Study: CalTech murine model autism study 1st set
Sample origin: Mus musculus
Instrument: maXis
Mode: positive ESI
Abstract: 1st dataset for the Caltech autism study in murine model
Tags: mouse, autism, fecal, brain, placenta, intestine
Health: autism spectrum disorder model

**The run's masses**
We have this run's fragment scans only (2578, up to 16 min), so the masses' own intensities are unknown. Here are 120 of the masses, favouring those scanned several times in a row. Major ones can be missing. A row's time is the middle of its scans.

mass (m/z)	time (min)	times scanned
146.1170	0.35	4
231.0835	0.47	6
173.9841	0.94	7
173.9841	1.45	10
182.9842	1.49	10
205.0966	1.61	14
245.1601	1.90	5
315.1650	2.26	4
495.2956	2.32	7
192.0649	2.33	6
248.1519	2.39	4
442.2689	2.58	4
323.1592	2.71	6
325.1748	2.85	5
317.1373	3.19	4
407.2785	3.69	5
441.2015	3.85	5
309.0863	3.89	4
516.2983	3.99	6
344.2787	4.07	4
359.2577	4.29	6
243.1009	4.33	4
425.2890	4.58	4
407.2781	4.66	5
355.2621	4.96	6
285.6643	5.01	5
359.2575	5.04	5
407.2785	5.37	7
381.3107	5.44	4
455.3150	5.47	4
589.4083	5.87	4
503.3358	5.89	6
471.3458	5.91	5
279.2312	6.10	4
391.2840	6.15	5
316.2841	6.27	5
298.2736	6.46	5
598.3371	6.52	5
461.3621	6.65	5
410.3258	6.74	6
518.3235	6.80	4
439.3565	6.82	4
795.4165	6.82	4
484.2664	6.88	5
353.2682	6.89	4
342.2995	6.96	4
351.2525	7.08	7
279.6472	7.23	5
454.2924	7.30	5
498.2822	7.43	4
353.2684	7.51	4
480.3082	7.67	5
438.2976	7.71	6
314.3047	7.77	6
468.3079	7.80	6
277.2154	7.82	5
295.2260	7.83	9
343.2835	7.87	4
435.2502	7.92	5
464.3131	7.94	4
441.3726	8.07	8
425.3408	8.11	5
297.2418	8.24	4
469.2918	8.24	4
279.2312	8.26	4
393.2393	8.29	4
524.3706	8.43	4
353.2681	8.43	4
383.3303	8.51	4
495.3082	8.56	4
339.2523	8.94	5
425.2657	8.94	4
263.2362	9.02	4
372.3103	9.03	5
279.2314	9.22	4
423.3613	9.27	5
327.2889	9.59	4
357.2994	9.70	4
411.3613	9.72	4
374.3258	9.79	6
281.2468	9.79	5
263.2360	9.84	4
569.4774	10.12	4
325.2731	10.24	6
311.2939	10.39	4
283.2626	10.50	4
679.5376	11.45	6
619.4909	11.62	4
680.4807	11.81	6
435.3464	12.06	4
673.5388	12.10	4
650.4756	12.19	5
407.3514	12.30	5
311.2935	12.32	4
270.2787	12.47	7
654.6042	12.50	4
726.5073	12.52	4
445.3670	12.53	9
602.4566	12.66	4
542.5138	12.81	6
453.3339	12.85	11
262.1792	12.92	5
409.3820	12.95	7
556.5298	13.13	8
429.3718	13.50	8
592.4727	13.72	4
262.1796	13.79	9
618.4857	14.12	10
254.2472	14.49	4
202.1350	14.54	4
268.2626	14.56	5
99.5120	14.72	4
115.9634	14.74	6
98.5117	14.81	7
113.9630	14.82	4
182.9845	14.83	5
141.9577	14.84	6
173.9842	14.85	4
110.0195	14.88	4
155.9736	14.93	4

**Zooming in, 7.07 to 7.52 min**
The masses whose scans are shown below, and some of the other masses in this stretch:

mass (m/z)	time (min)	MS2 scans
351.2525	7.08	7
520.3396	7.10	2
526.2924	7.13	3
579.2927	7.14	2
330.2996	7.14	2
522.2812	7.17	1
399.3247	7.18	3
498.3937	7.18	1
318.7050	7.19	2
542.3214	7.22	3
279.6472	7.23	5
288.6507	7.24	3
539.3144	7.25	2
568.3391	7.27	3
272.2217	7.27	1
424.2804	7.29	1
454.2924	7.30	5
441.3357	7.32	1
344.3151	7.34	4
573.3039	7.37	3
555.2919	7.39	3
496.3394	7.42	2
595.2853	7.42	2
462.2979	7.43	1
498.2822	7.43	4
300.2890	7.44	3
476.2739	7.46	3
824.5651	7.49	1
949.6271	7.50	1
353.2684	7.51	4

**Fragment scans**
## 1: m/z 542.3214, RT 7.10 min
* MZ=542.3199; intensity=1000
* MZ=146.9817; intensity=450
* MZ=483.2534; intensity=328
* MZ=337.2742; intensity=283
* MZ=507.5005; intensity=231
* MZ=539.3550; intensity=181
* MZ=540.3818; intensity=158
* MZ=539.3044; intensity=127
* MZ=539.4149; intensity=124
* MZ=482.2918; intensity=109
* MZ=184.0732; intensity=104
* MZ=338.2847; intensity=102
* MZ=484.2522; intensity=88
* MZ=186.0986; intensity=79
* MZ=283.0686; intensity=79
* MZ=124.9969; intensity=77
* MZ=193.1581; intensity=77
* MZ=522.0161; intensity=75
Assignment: The ion is C26H50NNaO7P+. A better scan would help confirm this.

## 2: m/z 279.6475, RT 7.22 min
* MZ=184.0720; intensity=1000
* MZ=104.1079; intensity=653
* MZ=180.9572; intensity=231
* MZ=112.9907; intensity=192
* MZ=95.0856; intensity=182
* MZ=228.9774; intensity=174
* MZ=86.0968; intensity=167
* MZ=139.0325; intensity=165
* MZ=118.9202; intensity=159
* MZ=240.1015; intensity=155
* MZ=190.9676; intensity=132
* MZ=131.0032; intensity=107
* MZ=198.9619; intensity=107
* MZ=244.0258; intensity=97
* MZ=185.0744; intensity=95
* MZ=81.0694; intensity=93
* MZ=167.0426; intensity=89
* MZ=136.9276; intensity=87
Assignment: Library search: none. No formula scored well.

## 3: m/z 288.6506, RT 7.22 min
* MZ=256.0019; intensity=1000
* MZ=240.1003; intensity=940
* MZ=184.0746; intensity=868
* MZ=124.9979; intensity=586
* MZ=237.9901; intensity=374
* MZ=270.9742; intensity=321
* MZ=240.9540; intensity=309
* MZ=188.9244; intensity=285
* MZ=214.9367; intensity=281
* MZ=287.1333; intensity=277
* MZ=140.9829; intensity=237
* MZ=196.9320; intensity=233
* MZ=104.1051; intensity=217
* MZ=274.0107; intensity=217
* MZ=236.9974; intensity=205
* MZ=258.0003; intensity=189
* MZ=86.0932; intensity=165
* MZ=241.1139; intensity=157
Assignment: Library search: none. No formula scored well.

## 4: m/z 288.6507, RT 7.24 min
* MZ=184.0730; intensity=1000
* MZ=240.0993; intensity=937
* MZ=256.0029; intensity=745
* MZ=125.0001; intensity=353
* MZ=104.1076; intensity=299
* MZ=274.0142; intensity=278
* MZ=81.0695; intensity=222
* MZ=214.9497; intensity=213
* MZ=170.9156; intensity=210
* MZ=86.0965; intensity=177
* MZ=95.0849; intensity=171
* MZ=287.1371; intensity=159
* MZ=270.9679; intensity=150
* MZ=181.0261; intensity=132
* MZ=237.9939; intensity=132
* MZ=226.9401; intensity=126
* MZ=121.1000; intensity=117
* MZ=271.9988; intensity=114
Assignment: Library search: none. No formula scored well. Low-mass fragments fit 86.0965 C5H12N+, 81.0695 C6H9+.

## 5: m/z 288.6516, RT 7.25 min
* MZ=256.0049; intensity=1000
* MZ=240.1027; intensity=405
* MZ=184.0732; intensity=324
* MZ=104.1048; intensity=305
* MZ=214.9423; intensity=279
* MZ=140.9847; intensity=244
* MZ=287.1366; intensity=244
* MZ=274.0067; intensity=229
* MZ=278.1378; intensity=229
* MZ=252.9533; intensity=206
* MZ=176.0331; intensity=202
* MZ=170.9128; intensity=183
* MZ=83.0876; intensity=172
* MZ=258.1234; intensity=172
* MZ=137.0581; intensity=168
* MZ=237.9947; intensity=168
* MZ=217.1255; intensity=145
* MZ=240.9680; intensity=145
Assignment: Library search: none. No formula scored well.

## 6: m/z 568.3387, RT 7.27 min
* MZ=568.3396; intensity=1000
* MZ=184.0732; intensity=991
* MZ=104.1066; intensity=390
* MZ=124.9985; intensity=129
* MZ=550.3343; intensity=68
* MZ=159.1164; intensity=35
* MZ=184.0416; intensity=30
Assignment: Fragments are those of a lysophosphatidylcholine. Mass fits LPC 22:6, C30H50NO7P, as [M+H]+.
Peak assignments:
  104.1066 = C5H14NO+
  124.9985 = C2H6O4P+
  184.0732 = C5H15NO4P+
  568.3396 = C30H51NO7P+ precursor

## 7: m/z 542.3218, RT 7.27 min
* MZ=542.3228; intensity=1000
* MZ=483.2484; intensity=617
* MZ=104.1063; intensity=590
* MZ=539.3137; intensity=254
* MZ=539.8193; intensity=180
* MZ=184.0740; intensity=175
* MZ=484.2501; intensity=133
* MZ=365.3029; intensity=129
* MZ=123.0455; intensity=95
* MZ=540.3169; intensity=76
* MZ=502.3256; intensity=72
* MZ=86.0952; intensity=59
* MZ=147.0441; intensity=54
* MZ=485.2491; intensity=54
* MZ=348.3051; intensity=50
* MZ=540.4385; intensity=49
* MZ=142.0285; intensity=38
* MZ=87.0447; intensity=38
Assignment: Likely the lipid LPC 20:5 (C28H48NO7P, [M+H]+). Estimated probability 0.75.
Peak assignments:
  86.0952 = C5H12N+
  87.0447 = C4H7O2+
  104.1063 = C5H14NO+
  147.0441 = C9H7O2+
  365.3029 = C23H41O3+
  483.2484 = C25H40O7P+ (loss of C3H9N)
  542.3228 = C28H49NO7P+ precursor

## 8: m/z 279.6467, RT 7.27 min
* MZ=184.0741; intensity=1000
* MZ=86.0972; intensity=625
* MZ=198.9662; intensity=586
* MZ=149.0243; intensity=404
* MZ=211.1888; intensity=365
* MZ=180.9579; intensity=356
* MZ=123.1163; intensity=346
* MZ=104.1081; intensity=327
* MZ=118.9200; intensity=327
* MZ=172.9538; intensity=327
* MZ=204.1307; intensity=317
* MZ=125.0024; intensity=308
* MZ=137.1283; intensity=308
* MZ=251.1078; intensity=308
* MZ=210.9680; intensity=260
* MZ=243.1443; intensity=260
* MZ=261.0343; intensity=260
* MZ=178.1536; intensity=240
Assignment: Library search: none. No formula scored well.

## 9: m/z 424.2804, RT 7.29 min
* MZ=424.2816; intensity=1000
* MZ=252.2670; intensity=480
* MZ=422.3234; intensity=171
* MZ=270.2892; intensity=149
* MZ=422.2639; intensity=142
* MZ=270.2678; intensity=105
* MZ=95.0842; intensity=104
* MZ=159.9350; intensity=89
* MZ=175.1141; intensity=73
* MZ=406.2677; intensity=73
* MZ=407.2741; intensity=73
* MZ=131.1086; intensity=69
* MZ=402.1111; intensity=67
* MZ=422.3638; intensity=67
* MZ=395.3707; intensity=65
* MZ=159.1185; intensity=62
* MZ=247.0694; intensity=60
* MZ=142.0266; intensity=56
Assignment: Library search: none. No formula scored well.

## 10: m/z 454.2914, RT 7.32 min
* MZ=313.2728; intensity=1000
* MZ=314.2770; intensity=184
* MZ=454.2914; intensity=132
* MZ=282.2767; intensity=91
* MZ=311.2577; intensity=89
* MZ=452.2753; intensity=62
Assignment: Lipid: LPE 16:0 (C21H44NO7P, [M+H]+).
Peak assignments:
  311.2577 = C19H35O3+
  313.2728 = C19H37O3+
  454.2914 = C21H45NO7P+ precursor

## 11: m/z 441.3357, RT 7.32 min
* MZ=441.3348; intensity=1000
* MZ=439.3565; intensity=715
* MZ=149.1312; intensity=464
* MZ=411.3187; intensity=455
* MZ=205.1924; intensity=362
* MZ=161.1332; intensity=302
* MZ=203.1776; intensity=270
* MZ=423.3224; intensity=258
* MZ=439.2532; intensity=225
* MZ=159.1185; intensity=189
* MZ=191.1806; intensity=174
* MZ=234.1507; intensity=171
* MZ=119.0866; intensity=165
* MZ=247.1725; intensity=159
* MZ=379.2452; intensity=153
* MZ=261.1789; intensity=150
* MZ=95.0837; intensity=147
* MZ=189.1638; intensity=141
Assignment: Ion formula probably C29H45O3+.

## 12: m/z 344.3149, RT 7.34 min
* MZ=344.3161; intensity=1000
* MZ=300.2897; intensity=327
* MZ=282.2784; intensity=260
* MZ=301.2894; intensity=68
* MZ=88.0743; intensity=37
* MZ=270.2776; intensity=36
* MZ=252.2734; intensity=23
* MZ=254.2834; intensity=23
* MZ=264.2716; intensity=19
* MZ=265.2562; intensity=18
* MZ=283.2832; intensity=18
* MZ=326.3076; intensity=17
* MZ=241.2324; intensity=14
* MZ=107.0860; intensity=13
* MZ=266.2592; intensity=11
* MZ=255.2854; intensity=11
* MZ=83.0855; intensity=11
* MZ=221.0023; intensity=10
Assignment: The ion is C20H42NO3+. A better scan would help confirm this.

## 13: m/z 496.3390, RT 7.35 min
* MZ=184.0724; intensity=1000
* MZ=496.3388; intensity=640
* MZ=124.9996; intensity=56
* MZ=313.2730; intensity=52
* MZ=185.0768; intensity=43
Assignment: The ion is C24H51NO7P+. Estimated probability 0.99. Class: Glycerophospholipids.
Peak assignments:
  124.9996 = C2H6O4P+
  184.0724 = C5H15NO4P+
  313.2730 = C19H37O3+
  496.3388 = C24H51NO7P+ precursor

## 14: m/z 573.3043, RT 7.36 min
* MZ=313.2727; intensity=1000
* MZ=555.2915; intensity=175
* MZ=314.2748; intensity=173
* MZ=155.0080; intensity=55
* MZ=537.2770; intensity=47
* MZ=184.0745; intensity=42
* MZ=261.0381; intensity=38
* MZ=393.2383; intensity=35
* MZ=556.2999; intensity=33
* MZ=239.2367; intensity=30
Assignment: A weak lead: LPI 16:0, C25H49O12P, [M+H]+. A better scan would help confirm this. Estimated probability 0.67.
Peak assignments:
  313.2727 = C19H37O3+
  555.2915 = C25H48O11P+ (loss of H2O)

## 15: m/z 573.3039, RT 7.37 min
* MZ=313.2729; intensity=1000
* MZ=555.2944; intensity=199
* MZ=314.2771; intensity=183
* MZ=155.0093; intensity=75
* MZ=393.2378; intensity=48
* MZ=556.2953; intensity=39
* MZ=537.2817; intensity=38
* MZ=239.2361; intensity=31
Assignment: Likely the lipid LPI 16:0 (C25H49O12P, [M+H]+). Estimated probability 0.88.
Peak assignments:
  155.0093 = C3H8O5P+
  313.2729 = C19H37O3+
  393.2378 = C19H38O6P+

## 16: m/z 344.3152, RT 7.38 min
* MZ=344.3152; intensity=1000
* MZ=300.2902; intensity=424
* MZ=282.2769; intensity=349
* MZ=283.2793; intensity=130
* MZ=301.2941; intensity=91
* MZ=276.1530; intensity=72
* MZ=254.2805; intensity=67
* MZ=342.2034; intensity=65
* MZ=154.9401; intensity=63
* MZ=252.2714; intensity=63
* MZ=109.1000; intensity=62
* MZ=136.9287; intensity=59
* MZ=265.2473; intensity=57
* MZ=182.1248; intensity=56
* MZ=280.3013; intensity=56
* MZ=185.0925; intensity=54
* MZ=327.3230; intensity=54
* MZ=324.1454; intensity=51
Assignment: The ion is C20H42NO3+.

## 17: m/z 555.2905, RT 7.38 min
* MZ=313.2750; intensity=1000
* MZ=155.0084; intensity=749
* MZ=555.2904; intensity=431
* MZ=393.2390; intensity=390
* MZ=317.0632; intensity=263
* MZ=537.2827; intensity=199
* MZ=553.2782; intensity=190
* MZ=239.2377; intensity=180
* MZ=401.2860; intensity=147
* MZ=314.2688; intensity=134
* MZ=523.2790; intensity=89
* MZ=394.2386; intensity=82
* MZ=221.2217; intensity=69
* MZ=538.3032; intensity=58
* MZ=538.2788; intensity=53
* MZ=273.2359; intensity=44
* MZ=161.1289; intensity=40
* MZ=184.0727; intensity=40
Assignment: Appears at about the same time as scan 15, and together they fit one molecule, C25H49O12P, as [M+H]+ there and [M+H-H2O]+ here. So this ion is probably C25H48O11P+.

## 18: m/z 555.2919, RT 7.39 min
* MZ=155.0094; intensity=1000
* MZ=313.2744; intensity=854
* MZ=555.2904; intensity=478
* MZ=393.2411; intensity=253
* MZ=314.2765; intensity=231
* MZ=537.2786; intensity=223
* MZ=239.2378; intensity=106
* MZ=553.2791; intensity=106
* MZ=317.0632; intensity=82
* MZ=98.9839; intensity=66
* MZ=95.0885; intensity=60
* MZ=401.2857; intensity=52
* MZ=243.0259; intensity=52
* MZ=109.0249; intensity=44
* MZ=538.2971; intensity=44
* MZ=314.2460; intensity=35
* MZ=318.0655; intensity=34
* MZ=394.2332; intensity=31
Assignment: Elutes with scan 15, and the two masses fit one molecule, C25H49O12P, as [M+H]+ there and [M+H-H2O]+ here. The ion is then C25H48O11P+.

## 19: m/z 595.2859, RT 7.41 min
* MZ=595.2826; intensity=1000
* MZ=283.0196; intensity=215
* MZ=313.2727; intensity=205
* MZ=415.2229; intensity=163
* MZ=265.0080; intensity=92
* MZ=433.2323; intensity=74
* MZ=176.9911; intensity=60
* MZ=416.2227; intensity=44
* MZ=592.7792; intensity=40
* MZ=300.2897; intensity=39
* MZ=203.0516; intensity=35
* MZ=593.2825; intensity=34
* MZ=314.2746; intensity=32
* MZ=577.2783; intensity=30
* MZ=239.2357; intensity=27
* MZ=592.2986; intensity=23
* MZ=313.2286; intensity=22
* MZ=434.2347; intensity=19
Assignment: Elutes with scan 15, and the two masses fit one molecule, C25H49O12P, as [M+H]+ there and [M+Na]+ here. Likely the lipid LPI 16:0 (C25H49O12P, [M+Na]+). Estimated probability 0.79.
Peak assignments:
  176.9911 = C3H7NaO5P+
  203.0516 = C6H12NaO6+
  239.2357 = C16H31O+
  265.0080 = C6H11NaO8P+
  313.2727 = C19H37O3+
  595.2826 = C25H49NaO12P+ precursor

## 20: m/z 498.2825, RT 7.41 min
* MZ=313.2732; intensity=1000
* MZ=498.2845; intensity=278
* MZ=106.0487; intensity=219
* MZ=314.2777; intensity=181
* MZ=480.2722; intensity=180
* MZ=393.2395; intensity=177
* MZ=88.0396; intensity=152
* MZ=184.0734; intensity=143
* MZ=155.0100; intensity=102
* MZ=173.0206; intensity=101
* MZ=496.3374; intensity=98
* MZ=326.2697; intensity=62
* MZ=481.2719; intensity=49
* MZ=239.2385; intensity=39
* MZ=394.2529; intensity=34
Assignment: A weak lead: LPS 16:0, C22H44NO9P, [M+H]+. Estimated probability 0.65.
Peak assignments:
  88.0396 = C3H6NO2+
  106.0487 = C3H8NO3+
  155.0100 = C3H8O5P+
  173.0206 = C3H10O6P+
  184.0734 = C5H15NO4P+
  313.2732 = C19H37O3+
  393.2395 = C19H38O6P+
  498.2845 = C22H45NO9P+ precursor

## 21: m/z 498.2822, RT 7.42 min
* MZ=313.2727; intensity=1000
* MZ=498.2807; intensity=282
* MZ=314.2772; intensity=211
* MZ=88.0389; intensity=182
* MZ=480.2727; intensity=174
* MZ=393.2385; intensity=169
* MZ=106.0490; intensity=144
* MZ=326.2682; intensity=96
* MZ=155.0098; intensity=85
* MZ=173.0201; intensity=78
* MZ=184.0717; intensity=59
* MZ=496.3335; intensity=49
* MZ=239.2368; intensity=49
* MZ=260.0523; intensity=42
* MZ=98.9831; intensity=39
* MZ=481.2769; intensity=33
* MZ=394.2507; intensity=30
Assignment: Likely the lipid LPS 16:0 (C22H44NO9P, [M+H]+). Estimated probability 0.74.
Peak assignments:
  88.0389 = C3H6NO2+
  106.0490 = C3H8NO3+
  155.0098 = C3H8O5P+
  173.0201 = C3H10O6P+
  184.0717 = C5H15NO4P+
  239.2368 = C16H31O+
  260.0523 = C6H15NO8P+
  313.2727 = C19H37O3+
  326.2682 = C19H36NO3+
  393.2385 = C19H38O6P+
  498.2807 = C22H45NO9P+ precursor

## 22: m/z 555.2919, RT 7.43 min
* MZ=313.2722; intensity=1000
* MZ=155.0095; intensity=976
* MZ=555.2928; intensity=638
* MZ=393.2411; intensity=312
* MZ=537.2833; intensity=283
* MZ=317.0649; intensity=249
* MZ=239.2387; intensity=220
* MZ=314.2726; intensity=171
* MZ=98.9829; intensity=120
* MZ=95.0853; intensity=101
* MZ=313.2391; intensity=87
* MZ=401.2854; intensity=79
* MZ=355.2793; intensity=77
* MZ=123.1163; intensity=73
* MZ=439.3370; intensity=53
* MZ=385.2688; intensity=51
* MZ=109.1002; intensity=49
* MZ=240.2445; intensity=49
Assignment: Appears at about the same time as scan 15, and the two masses fit one molecule, C25H49O12P, as [M+H]+ there and [M+H-H2O]+ here. That would make the ion C25H48O11P+.
Peak assignments:
  95.0853 = C7H11+
  98.9829 = H4O4P+
  109.1002 = C8H13+
  123.1163 = C9H15+
  155.0095 = C3H8O5P+
  313.2722 = C19H37O3+
  385.2688 = C18H42O6P+
  555.2928 = C25H48O11P+ precursor

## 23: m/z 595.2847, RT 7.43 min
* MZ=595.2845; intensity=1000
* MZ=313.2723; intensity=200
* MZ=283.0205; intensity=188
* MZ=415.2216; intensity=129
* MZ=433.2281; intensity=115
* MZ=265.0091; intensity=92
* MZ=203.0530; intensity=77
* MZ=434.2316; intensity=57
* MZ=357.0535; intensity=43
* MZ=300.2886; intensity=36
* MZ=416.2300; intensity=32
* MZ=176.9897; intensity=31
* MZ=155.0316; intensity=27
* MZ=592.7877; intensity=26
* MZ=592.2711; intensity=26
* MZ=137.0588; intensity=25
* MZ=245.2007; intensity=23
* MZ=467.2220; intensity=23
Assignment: Comes out with scan 15, and together they fit one molecule, C25H49O12P, as [M+H]+ there and [M+Na]+ here. Likely the lipid LPI 16:0 (C25H49O12P, [M+Na]+). Estimated probability 0.75.
Peak assignments:
  137.0588 = C8H9O2+
  155.0316 = C5H8NaO4+
  313.2723 = C19H37O3+
  357.0535 = C9H19NaO11P+
  415.2216 = C19H37NaO6P+
  595.2845 = C25H49NaO12P+ precursor

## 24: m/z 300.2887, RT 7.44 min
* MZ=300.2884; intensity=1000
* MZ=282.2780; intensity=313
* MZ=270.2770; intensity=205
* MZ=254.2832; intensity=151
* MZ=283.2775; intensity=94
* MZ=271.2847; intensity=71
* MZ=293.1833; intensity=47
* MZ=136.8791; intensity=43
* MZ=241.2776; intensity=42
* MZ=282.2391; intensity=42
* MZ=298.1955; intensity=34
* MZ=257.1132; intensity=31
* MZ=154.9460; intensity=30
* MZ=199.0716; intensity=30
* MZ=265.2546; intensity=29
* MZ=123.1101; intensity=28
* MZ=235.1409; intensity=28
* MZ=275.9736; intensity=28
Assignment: Ion C18H38NO2+, likely [M+H]+ of C18H37NO2; structure open. Estimated probability 0.90.
Peak assignments:
  254.2832 = C17H36N+ (loss of CH2O2)
  270.2770 = C17H36NO+ (loss of CH2O)
  282.2780 = C18H36NO+ (loss of H2O)
  300.2884 = C18H38NO2+ precursor

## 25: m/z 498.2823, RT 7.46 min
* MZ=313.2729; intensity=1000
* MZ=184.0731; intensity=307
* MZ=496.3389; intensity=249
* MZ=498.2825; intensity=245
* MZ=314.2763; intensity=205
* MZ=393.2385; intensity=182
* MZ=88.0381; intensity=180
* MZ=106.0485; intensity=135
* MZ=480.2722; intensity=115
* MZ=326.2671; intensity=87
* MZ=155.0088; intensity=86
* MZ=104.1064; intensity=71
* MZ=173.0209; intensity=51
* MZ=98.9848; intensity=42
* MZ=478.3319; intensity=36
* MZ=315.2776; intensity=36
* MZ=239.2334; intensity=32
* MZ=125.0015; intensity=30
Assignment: A weak lead: LPS 16:0, C22H44NO9P, [M+H]+. Estimated probability 0.67.
Peak assignments:
  88.0381 = C3H6NO2+
  104.1064 = C5H14NO+
  106.0485 = C3H8NO3+
  155.0088 = C3H8O5P+
  173.0209 = C3H10O6P+
  184.0731 = C5H15NO4P+
  313.2729 = C19H37O3+
  326.2671 = C19H36NO3+
  393.2385 = C19H38O6P+
  498.2825 = C22H45NO9P+ precursor

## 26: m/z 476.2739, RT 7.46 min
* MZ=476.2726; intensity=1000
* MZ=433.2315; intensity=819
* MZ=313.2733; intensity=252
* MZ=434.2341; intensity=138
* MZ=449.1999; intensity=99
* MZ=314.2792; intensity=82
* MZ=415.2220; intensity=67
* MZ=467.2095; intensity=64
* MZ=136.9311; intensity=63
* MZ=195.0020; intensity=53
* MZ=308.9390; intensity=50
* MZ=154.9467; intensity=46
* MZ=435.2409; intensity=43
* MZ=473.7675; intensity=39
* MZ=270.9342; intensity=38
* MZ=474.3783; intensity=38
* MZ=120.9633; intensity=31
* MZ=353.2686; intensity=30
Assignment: Likely the lipid LPE 16:0 (C21H44NO7P, [M+Na]+). Estimated probability 0.77.
Peak assignments:
  195.0020 = C3H9NaO6P+
  313.2733 = C19H37O3+
  433.2315 = C19H39NaO7P+ (loss of C2H5N)
  476.2726 = C21H44NNaO7P+ precursor

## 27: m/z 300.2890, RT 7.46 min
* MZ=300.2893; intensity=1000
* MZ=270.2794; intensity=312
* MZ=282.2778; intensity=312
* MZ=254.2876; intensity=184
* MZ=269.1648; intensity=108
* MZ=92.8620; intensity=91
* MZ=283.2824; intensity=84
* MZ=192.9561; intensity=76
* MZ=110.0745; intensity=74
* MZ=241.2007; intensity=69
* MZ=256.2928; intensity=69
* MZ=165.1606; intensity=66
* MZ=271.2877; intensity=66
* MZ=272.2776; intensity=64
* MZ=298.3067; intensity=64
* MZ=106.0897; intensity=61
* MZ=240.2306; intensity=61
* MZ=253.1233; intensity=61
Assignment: Ion C18H38NO2+, likely [M+H]+ of C18H37NO2; structure open.

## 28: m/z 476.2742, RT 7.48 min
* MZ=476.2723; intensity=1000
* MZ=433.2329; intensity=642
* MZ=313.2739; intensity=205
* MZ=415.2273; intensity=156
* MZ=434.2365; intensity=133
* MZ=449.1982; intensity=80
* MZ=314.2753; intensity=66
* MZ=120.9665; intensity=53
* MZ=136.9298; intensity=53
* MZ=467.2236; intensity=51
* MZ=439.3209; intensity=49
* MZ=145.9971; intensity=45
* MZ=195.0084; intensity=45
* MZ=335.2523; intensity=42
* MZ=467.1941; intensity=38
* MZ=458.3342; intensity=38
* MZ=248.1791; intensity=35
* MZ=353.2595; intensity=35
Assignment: The ion is C21H44NNaO7P+.

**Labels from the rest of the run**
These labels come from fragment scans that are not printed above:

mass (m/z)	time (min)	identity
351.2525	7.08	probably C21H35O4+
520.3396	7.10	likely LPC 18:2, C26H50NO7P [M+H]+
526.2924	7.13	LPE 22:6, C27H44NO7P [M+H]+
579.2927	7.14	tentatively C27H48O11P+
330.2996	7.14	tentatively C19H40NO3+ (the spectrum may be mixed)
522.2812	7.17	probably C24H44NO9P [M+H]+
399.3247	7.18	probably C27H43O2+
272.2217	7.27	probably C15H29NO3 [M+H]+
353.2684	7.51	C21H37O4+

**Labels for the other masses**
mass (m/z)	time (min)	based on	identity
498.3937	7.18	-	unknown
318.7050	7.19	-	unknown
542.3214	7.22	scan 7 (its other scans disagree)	likely LPC 20:5, C28H48NO7P [M+H]+
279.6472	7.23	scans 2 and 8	unknown
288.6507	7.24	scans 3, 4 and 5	unknown
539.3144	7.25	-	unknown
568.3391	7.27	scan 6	LPC 22:6, C30H50NO7P [M+H]+
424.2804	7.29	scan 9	unknown
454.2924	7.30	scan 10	LPE 16:0, C21H44NO7P [M+H]+
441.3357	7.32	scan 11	tentatively C29H45O3+
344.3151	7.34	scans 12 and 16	probably C20H42NO3+
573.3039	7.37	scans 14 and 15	likely LPI 16:0, C25H49O12P [M+H]+
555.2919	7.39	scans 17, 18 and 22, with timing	probably [M+H-H2O]+ of the molecule that gives 573.3039 (likely LPI 16:0)
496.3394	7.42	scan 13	C24H51NO7P+
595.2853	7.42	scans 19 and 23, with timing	probably [M+Na]+ of the molecule that gives 573.3039 (likely LPI 16:0)
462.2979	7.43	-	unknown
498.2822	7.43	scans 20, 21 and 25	likely LPS 16:0, C22H44NO9P [M+H]+
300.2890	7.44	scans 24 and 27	probably C18H37NO2 [M+H]+
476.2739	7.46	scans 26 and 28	likely LPE 16:0, C21H44NO7P [M+Na]+
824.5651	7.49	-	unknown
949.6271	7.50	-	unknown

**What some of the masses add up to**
- At 7.37 min, 3 masses probably come from one molecule, likely LPI 16:0 (C25H49O12P): 573.3039 [M+H]+, 595.2853 [M+Na]+ and 555.2919 [M+H-H2O]+.